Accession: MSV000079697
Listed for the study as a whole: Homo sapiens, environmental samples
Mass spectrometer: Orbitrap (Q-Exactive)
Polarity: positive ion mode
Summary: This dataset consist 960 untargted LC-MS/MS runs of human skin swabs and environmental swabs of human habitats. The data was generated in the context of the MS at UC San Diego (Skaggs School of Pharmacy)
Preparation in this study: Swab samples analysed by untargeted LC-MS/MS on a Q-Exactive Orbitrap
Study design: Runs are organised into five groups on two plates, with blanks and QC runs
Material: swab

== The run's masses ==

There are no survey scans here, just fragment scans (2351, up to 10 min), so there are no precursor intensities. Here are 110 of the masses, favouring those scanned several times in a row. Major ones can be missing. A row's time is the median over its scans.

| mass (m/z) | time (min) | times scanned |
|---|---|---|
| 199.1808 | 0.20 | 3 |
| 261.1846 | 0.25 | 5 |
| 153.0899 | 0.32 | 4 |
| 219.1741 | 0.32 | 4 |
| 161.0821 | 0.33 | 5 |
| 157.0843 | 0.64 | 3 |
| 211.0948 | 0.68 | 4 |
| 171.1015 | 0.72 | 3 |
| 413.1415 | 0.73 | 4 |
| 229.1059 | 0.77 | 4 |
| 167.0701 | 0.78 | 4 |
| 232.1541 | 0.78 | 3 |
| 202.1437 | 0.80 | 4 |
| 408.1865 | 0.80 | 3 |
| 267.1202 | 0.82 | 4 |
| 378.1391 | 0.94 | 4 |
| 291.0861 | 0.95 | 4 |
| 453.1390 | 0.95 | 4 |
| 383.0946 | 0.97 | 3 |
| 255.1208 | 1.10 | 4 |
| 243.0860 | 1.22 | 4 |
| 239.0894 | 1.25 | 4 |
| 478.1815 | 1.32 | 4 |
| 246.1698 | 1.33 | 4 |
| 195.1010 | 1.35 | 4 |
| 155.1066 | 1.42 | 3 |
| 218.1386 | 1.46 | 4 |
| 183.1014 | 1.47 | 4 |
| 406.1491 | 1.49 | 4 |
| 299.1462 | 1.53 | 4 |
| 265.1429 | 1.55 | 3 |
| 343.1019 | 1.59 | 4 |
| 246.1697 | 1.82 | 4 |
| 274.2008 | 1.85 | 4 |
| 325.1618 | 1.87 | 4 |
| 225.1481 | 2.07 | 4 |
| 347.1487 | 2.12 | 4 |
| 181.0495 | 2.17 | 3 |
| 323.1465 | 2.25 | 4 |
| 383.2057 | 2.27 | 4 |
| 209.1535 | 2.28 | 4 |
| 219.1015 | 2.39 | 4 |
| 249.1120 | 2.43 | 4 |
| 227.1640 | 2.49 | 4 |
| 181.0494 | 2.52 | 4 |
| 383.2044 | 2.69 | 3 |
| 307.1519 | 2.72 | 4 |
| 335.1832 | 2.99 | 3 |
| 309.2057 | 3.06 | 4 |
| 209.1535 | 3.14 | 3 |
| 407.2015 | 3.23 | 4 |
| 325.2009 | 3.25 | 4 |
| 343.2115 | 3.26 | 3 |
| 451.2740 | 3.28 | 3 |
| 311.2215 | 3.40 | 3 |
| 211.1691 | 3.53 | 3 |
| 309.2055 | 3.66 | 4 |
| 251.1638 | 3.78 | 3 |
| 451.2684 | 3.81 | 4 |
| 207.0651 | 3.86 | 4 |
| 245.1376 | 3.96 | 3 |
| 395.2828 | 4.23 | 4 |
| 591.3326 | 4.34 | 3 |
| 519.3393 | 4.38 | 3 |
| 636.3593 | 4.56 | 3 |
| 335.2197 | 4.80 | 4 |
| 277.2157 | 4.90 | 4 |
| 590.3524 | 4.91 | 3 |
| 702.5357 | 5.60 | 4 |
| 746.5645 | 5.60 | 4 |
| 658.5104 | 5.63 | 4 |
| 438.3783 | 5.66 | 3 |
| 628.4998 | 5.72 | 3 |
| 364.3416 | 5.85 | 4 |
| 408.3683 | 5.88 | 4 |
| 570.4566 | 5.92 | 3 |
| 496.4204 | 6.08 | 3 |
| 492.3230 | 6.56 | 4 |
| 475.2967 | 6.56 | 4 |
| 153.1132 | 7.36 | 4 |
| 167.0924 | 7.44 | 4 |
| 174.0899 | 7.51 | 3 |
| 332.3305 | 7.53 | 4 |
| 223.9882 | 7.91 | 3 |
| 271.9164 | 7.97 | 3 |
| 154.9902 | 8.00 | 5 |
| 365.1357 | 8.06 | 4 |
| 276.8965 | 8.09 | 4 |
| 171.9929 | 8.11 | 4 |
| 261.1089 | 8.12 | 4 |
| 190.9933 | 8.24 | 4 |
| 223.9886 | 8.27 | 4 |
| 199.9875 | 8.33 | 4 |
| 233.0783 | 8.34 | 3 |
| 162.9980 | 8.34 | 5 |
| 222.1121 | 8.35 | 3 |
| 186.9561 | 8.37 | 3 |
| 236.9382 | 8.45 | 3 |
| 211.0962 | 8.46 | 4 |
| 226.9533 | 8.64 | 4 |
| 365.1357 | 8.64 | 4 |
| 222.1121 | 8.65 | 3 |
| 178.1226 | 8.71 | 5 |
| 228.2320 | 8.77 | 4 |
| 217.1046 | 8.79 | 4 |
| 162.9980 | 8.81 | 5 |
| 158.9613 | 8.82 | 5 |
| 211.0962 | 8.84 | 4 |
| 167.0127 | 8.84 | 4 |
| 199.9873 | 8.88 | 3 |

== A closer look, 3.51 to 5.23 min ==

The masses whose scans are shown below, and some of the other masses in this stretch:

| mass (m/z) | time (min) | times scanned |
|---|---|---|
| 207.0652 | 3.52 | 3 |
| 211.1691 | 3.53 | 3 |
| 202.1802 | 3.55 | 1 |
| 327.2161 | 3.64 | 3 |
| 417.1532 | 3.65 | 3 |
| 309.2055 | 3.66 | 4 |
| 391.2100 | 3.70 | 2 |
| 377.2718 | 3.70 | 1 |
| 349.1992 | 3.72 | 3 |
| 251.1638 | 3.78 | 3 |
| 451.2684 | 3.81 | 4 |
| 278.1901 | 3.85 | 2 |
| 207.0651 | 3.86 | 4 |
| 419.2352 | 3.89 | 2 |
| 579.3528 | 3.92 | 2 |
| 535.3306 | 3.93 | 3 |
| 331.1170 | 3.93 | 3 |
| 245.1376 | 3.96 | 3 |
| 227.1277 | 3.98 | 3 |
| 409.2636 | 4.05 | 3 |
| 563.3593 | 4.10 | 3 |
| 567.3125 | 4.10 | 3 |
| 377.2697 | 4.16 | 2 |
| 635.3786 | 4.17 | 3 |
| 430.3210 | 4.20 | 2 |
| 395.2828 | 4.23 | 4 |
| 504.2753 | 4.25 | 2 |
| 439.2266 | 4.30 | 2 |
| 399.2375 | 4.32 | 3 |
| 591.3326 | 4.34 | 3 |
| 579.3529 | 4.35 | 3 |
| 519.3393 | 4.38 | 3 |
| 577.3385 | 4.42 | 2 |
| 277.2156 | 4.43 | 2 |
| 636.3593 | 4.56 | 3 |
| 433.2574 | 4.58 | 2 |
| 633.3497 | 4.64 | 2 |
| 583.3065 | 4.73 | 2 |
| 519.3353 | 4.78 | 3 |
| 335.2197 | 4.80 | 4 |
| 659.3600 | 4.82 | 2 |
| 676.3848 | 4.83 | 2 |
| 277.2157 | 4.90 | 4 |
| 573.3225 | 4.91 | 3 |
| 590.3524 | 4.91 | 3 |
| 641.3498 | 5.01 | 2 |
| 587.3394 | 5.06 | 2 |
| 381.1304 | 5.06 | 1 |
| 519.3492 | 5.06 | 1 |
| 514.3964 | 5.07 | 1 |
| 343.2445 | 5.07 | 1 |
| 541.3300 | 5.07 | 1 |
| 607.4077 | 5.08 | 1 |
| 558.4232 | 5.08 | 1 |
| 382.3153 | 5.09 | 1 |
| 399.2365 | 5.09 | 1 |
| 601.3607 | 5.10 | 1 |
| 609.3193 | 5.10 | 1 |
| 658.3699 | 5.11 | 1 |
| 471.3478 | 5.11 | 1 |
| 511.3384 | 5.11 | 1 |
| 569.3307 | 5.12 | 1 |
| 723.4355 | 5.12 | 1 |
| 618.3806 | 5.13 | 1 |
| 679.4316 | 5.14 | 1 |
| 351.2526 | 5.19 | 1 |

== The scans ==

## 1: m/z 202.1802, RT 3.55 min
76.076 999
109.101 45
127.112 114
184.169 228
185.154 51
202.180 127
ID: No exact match. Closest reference: Lauric isopropanolamide, CCCCCCCCCCCC(=O)NCC(C)O ([M+H]+ 258.2428), shifted by -56.0626 (-C4H8). (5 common, 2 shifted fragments) Ion C11H24NO2+, neutral C11H23NO2. Suggests C4H8 fewer (shorter chain). The scaffold is a hypothesis.
Peak formulas, by exact mass: 202.180: C11H24NO2+ precursor | 185.154: C11H21O2+ loss of NH3 | 184.169: C11H22NO+ loss of H2O | 127.112: C8H15O+ loss of C3H9NO | 109.101: C8H13+ | 76.076: C3H10NO+ loss of C8H14O

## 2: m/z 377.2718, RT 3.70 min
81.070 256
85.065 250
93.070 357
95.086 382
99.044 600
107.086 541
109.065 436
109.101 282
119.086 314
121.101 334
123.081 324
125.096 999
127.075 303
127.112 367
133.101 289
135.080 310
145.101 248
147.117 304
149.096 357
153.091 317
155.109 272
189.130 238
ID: Best formula C20H40O4S as [M+H]+; not identified further.
Peak formulas, by exact mass: 189.130: C10H21OS+ loss of C10H20O3 | 147.117: C11H15+ | 145.101: C11H13+ | 133.101: C10H13+ | 127.112: C8H15O+ | 127.075: C7H11O2+ | 119.086: C9H11+ | 109.101: C8H13+ | 109.065: C7H9O+ | 107.086: C8H11+ | 99.044: C5H7O2+ | 95.086: C7H11+ | 93.070: C7H9+ | 85.065: C5H9O+ | 81.070: C6H9+

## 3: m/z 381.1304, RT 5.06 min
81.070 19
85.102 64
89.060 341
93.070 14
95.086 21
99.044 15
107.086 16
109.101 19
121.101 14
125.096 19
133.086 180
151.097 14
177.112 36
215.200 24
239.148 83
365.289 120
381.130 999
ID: Ion formula probably C20H22NaO6+. This scan alone may not settle the call. Confidence 0.78.
Peak formulas, by exact mass: 381.130: C20H22NaO6+ precursor | 177.112: C8H17O4+ | 151.097: C6H15O4+ | 133.086: C6H13O3+ | 109.101: C8H13+ | 107.086: C8H11+ | 99.044: C5H7O2+ | 95.086: C7H11+ | 93.070: C7H9+ | 89.060: C4H9O2+ | 85.102: C6H13+ | 81.070: C6H9+

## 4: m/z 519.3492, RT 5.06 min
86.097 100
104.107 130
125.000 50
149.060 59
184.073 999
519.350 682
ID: Low-mass fragments fit 104.107 C5H14NO+, 86.097 C5H12N+. Formula: undetermined. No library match.

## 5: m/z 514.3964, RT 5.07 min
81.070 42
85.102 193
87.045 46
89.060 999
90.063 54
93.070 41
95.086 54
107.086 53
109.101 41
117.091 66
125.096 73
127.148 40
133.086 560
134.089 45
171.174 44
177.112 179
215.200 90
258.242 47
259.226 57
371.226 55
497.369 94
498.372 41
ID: Tentatively CCCCCCCCCOCCOCCOCCOCCOCCOCCOCCOCCO (C25H52O9, [M+NH4]+). Confidence 0.61.
Peak formulas, by exact mass: 497.369: C25H53O9+ loss of NH3 | 371.226: C16H35O9+ loss of C9H21N | 259.226: C15H31O3+ | 258.242: C15H32NO2+ | 215.200: C13H27O2+ | 177.112: C8H17O4+ | 171.174: C11H23O+ | 133.086: C6H13O3+ | 127.148: C9H19+ | 117.091: C6H13O2+ | 109.101: C8H13+ | 107.086: C8H11+ | 95.086: C7H11+ | 93.070: C7H9+ | 89.060: C4H9O2+ | 87.045: C4H7O2+ | 85.102: C6H13+ | 81.070: C6H9+
Chance of each structure for C25H52O9 [M+NH4]+: CCCCCCCCCOCCOCCOCCOCCOCCOCCOCCOCCO: 0.61 | not listed: 0.39

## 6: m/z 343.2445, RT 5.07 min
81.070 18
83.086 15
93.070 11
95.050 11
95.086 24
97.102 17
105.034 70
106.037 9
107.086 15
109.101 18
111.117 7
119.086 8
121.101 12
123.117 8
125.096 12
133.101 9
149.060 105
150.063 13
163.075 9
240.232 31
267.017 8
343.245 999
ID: Composition C17H36NaO5+; not identified further. Another ion of the same compound would help confirm this.

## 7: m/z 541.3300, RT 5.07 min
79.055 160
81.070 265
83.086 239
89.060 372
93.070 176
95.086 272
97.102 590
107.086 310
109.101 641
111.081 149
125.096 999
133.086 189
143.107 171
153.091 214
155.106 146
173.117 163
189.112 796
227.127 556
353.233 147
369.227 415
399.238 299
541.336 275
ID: Low-mass fragments fit 111.081 C7H11O+, 109.101 C8H13+, 107.086 C8H11+, 97.102 C7H13+, 95.086 C7H11+, 93.070 C7H9+, 89.060 C4H9O2+, 83.086 C6H11+, 81.070 C6H9+, 79.055 C6H7+. Commonly read as 89.060 (polyethylene glycol unit), though other structures fit. Formula: undetermined. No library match.

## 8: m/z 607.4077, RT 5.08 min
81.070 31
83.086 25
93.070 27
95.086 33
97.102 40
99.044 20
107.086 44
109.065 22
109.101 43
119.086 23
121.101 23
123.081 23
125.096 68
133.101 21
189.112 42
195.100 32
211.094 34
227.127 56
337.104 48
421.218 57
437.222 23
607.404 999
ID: Low-mass fragments fit 133.101 C10H13+, 119.086 C9H11+, 109.101 C8H13+, 109.065 C7H9O+, 107.086 C8H11+, 99.044 C5H7O2+, 97.102 C7H13+, 95.086 C7H11+, 93.070 C7H9+, 83.086 C6H11+, 81.070 C6H9+. Formula: undetermined. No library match.

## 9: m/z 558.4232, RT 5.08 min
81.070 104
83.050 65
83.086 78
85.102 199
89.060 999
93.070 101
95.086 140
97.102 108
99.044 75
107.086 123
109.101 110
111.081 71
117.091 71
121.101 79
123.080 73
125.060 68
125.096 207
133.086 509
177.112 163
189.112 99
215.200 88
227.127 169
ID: Tentatively CCCCCCCCCOCCOCCOCCOCCOCCOCCOCCOCCOCCO (C27H56O10, [M+NH4]+). Confidence 0.54. Likely class: Organooxygen compounds. This scan alone may not settle the call.
Peak formulas, by exact mass: 227.127: C12H19O4+ | 215.200: C13H27O2+ | 189.112: C9H17O4+ | 177.112: C8H17O4+ | 133.086: C6H13O3+ | 125.060: C7H9O2+ | 117.091: C6H13O2+ | 111.081: C7H11O+ | 109.101: C8H13+ | 107.086: C8H11+ | 99.044: C5H7O2+ | 97.102: C7H13+ | 95.086: C7H11+ | 93.070: C7H9+ | 89.060: C4H9O2+ | 85.102: C6H13+ | 83.086: C6H11+ | 83.050: C5H7O+ | 81.070: C6H9+
Chance of each structure for C27H56O10 [M+NH4]+: CCCCCCCCCOCCOCCOCCOCCOCCOCCOCCOCCOCCO: 0.54 | not listed: 0.46

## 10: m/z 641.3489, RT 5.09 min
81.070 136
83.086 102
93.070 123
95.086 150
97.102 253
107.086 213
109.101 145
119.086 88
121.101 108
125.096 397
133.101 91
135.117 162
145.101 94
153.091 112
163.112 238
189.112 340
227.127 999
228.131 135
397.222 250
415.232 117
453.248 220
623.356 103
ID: Ion formula probably C33H53O12+. This scan alone may not settle the call. Confidence 0.76.
Peak formulas, by exact mass: 453.248: C24H37O8+ loss of C9H16O4 | 415.232: C21H35O8+ | 397.222: C21H33O7+ | 227.127: C12H19O4+ | 189.112: C9H17O4+ | 163.112: C11H15O+ | 145.101: C11H13+ | 135.117: C10H15+ | 133.101: C10H13+ | 119.086: C9H11+ | 109.101: C8H13+ | 107.086: C8H11+ | 97.102: C7H13+ | 95.086: C7H11+ | 93.070: C7H9+ | 83.086: C6H11+ | 81.070: C6H9+

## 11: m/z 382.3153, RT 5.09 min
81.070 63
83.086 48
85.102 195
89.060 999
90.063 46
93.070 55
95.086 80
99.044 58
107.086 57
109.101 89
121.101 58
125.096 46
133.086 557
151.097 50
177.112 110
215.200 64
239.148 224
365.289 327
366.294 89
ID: [M+NH4]+ of C19H40O6; a weak lead is 3,6,9,12,15-Pentaoxatetracosan-1-ol, CCCCCCCCCOCCOCCOCCOCCOCCO or something close to it. Confidence 0.51.
Peak formulas, by exact mass: 365.289: C19H41O6+ loss of NH3 | 239.148: C10H23O6+ loss of C9H21N | 177.112: C8H17O4+ | 151.097: C6H15O4+ | 133.086: C6H13O3+ | 109.101: C8H13+ | 107.086: C8H11+ | 99.044: C5H7O2+ | 95.086: C7H11+ | 93.070: C7H9+ | 89.060: C4H9O2+ | 85.102: C6H13+ | 83.086: C6H11+ | 81.070: C6H9+
Chance of each structure for C19H40O6 [M+NH4]+: 3,6,9,12,15-Pentaoxatetracosan-1-ol, CCCCCCCCCOCCOCCOCCOCCOCCO: 0.32 | not listed: 0.68

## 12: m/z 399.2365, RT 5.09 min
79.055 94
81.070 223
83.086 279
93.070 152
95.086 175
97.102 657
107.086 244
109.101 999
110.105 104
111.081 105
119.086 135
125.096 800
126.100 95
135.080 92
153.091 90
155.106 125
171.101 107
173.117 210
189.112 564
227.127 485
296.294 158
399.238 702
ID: C21H35O7+; most likely C21H34O7 as [M+H]+. No structure assigned. Confidence 0.72.
Peak formulas, by exact mass: 399.238: C21H35O7+ precursor | 227.127: C12H19O4+ loss of C9H16O3 | 189.112: C9H17O4+ | 173.117: C9H17O3+ | 171.101: C9H15O3+ | 155.106: C9H15O2+ | 119.086: C9H11+ | 111.081: C7H11O+ | 109.101: C8H13+ | 107.086: C8H11+ | 97.102: C7H13+ | 95.086: C7H11+ | 93.070: C7H9+ | 83.086: C6H11+ | 81.070: C6H9+ | 79.055: C6H7+

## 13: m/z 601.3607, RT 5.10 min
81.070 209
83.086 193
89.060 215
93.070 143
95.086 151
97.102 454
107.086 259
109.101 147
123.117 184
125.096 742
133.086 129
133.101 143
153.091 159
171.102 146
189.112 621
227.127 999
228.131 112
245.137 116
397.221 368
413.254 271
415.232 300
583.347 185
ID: Low-mass fragments fit 133.101 C10H13+, 123.117 C9H15+, 109.101 C8H13+, 107.086 C8H11+, 97.102 C7H13+, 95.086 C7H11+, 93.070 C7H9+, 89.060 C4H9O2+, 83.086 C6H11+, 81.070 C6H9+. Commonly read as 89.060 (polyethylene glycol unit), though other structures fit. Ranked ion formulas (unconfirmed): C31H53O11+, score 0.40. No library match.

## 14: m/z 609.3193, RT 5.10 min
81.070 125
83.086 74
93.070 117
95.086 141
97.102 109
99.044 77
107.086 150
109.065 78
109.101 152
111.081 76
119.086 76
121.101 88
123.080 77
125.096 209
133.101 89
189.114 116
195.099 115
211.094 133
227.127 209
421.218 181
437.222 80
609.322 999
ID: Low-mass fragments fit 133.101 C10H13+, 119.086 C9H11+, 111.081 C7H11O+, 109.101 C8H13+, 109.065 C7H9O+, 107.086 C8H11+, 99.044 C5H7O2+, 97.102 C7H13+, 95.086 C7H11+, 93.070 C7H9+, 83.086 C6H11+, 81.070 C6H9+. Formula: undetermined. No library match.

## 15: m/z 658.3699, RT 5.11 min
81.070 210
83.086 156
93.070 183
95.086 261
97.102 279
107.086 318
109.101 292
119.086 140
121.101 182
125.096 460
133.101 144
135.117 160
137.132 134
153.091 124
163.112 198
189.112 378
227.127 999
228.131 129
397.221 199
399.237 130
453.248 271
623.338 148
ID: Low-mass fragments fit 137.132 C10H17+, 135.117 C10H15+, 133.101 C10H13+, 119.086 C9H11+, 109.101 C8H13+, 107.086 C8H11+, 97.102 C7H13+, 95.086 C7H11+, 93.070 C7H9+, 83.086 C6H11+, 81.070 C6H9+. Formula: undetermined. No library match.

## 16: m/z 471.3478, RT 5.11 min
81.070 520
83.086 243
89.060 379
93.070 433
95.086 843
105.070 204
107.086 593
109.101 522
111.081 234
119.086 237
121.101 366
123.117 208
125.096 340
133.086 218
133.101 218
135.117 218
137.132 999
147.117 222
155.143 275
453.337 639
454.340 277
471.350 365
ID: C30H47O4+; most likely C30H46O4 as [M+H]+. No structure assigned. Confidence 0.88.
Peak formulas, by exact mass: 471.350: C30H47O4+ precursor | 453.337: C30H45O3+ loss of H2O | 155.143: C10H19O+ | 147.117: C11H15+ | 137.132: C10H17+ | 135.117: C10H15+ | 133.101: C10H13+ | 123.117: C9H15+ | 119.086: C9H11+ | 111.081: C7H11O+ | 109.101: C8H13+ | 107.086: C8H11+ | 105.070: C8H9+ | 95.086: C7H11+ | 93.070: C7H9+ | 83.086: C6H11+ | 81.070: C6H9+

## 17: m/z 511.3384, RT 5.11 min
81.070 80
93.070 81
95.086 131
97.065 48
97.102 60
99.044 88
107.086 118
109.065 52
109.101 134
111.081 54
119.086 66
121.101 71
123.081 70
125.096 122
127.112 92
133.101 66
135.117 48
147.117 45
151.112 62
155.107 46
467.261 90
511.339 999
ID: Ion formula probably C30H48NaO5+. Confidence 0.62.
Peak formulas, by exact mass: 511.339: C30H48NaO5+ precursor | 155.107: C9H15O2+ | 151.112: C10H15O+ | 147.117: C11H15+ | 135.117: C10H15+ | 133.101: C10H13+ | 127.112: C8H15O+ | 119.086: C9H11+ | 111.081: C7H11O+ | 109.101: C8H13+ | 109.065: C7H9O+ | 107.086: C8H11+ | 99.044: C5H7O2+ | 97.102: C7H13+ | 97.065: C6H9O+ | 95.086: C7H11+ | 93.070: C7H9+ | 81.070: C6H9+

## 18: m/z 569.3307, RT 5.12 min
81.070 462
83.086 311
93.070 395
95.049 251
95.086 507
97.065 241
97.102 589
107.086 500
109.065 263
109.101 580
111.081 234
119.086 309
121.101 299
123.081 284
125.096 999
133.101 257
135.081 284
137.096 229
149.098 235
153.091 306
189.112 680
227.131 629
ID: Low-mass fragments fit 133.101 C10H13+, 119.086 C9H11+, 111.081 C7H11O+, 109.101 C8H13+, 109.065 C7H9O+, 107.086 C8H11+, 97.102 C7H13+, 97.065 C6H9O+, 95.086 C7H11+, 95.049 C6H7O+, 93.070 C7H9+, 83.086 C6H11+, 81.070 C6H9+. Formula: undetermined. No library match.

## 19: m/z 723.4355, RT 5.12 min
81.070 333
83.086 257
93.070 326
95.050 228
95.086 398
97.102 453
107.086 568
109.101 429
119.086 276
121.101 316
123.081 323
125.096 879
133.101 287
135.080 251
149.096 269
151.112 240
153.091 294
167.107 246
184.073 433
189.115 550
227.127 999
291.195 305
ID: Low-mass fragments fit 133.101 C10H13+, 119.086 C9H11+, 109.101 C8H13+, 107.086 C8H11+, 97.102 C7H13+, 95.086 C7H11+, 95.050 C6H7O+, 93.070 C7H9+, 83.086 C6H11+, 81.070 C6H9+. Formula: undetermined. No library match.

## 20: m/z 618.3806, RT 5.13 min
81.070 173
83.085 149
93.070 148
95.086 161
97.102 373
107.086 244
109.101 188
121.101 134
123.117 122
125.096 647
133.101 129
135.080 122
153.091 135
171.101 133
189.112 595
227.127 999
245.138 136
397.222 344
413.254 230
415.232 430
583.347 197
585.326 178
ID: Ion formula probably C31H56NO11+.
Peak formulas, by exact mass: 583.347: C31H51O10+ loss of H2O + NH3 | 415.232: C21H35O8+ | 413.254: C22H37O7+ | 397.222: C21H33O7+ | 245.138: C12H21O5+ | 227.127: C12H19O4+ | 189.112: C9H17O4+ | 171.101: C9H15O3+ | 133.101: C10H13+ | 123.117: C9H15+ | 109.101: C8H13+ | 107.086: C8H11+ | 97.102: C7H13+ | 95.086: C7H11+ | 93.070: C7H9+ | 83.085: C6H11+ | 81.070: C6H9+

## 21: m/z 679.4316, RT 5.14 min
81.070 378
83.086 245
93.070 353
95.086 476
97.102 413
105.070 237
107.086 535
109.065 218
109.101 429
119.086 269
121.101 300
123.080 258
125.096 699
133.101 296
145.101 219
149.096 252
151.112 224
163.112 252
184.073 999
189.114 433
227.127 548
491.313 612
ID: Low-mass fragments fit 151.112 C10H15O+, 145.101 C11H13+, 133.101 C10H13+, 119.086 C9H11+, 109.101 C8H13+, 109.065 C7H9O+, 107.086 C8H11+, 105.070 C8H9+, 97.102 C7H13+, 95.086 C7H11+, 93.070 C7H9+, 83.086 C6H11+, 81.070 C6H9+. Formula: undetermined. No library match.

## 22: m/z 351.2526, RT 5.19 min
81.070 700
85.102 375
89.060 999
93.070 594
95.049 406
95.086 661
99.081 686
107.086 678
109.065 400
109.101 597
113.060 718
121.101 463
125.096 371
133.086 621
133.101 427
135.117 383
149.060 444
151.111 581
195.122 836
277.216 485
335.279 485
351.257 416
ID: Composition C21H35O4+; not identified further. Confidence 0.99.
Peak formulas, by exact mass: 351.257: C21H35O4+ precursor | 277.216: C18H29O2+ loss of C3H6O2 | 151.111: C10H15O+ | 149.060: C9H9O2+ | 135.117: C10H15+ | 133.101: C10H13+ | 113.060: C6H9O2+ | 109.101: C8H13+ | 109.065: C7H9O+ | 107.086: C8H11+ | 99.081: C6H11O+ | 95.086: C7H11+ | 95.049: C6H7O+ | 93.070: C7H9+ | 85.102: C6H13+ | 81.070: C6H9+

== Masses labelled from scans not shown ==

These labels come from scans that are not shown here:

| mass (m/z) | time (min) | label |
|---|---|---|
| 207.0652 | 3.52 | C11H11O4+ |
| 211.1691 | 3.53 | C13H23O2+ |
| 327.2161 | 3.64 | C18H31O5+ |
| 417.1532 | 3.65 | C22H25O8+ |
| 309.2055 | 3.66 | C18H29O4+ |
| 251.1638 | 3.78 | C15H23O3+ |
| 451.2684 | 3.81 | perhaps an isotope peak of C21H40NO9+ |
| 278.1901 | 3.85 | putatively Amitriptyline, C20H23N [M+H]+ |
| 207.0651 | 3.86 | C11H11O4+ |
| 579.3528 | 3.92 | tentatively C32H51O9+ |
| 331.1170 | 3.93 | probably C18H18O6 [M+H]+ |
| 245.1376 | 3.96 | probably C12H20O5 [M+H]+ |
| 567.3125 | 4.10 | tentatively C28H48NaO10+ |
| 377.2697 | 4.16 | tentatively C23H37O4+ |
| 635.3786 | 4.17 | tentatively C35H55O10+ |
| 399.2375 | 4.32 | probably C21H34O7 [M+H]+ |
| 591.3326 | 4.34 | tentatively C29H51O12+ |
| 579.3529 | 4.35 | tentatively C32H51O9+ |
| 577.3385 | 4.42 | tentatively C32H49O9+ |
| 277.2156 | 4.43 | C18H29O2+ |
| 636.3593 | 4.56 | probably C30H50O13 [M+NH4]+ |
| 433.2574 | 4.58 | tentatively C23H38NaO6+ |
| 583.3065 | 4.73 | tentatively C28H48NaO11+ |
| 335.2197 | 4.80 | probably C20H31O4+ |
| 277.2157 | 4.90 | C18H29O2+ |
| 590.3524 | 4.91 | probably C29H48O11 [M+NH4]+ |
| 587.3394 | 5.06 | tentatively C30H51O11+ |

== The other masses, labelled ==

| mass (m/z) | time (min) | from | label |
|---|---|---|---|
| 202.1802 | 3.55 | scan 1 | probably C11H23NO2 [M+H]+ |
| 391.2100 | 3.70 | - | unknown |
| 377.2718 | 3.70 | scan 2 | probably C20H40O4S [M+H]+ |
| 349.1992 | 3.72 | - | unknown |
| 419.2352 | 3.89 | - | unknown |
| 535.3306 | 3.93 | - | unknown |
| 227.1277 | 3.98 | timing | probably [M+H-H2O]+ of the molecule that gives 245.1376 (C12H20O5) |
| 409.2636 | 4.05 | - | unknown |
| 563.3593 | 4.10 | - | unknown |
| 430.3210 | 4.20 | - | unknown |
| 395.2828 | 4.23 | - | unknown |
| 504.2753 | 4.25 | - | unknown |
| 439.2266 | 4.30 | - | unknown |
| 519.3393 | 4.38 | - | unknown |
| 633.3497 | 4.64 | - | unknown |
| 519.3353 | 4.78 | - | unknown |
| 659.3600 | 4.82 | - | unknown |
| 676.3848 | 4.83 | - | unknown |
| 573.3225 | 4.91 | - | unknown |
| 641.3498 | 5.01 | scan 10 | tentatively C33H53O12+ |
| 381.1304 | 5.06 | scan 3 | tentatively C20H22NaO6+ |
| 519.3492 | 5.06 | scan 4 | unknown |
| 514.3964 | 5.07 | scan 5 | tentatively CCCCCCCCCOCCOCCOCCOCCOCCOCCOCCOCCO, C25H52O9 [M+NH4]+, usually a lab contaminant |
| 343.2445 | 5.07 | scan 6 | probably C17H36NaO5+ |
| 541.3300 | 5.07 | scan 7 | unknown |
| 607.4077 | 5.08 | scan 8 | unknown |
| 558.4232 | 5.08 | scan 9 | tentatively CCCCCCCCCOCCOCCOCCOCCOCCOCCOCCOCCOCCO, C27H56O10 [M+NH4]+, usually a lab contaminant |
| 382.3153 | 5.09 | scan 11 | tentatively 3,6,9,12,15-Pentaoxatetracosan-1-ol or an isomer, C19H40O6 [M+NH4]+, usually a lab contaminant |
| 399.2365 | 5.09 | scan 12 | probably C21H34O7 [M+H]+ |
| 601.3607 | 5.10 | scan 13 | unknown |
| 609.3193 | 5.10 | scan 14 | unknown |
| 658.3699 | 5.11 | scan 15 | unknown |
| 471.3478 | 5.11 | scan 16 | probably C30H46O4 [M+H]+ |
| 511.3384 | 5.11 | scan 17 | tentatively C30H48NaO5+ |
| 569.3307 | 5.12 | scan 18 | unknown |
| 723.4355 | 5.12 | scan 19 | unknown |
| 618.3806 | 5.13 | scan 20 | tentatively C31H56NO11+ |
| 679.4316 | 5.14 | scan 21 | unknown |
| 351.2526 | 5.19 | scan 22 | C21H35O4+ |

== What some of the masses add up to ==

- At 3.96 min, 2 masses probably come from one molecule, C12H20O5: 245.1376 [M+H]+ and 227.1277 [M+H-H2O]+.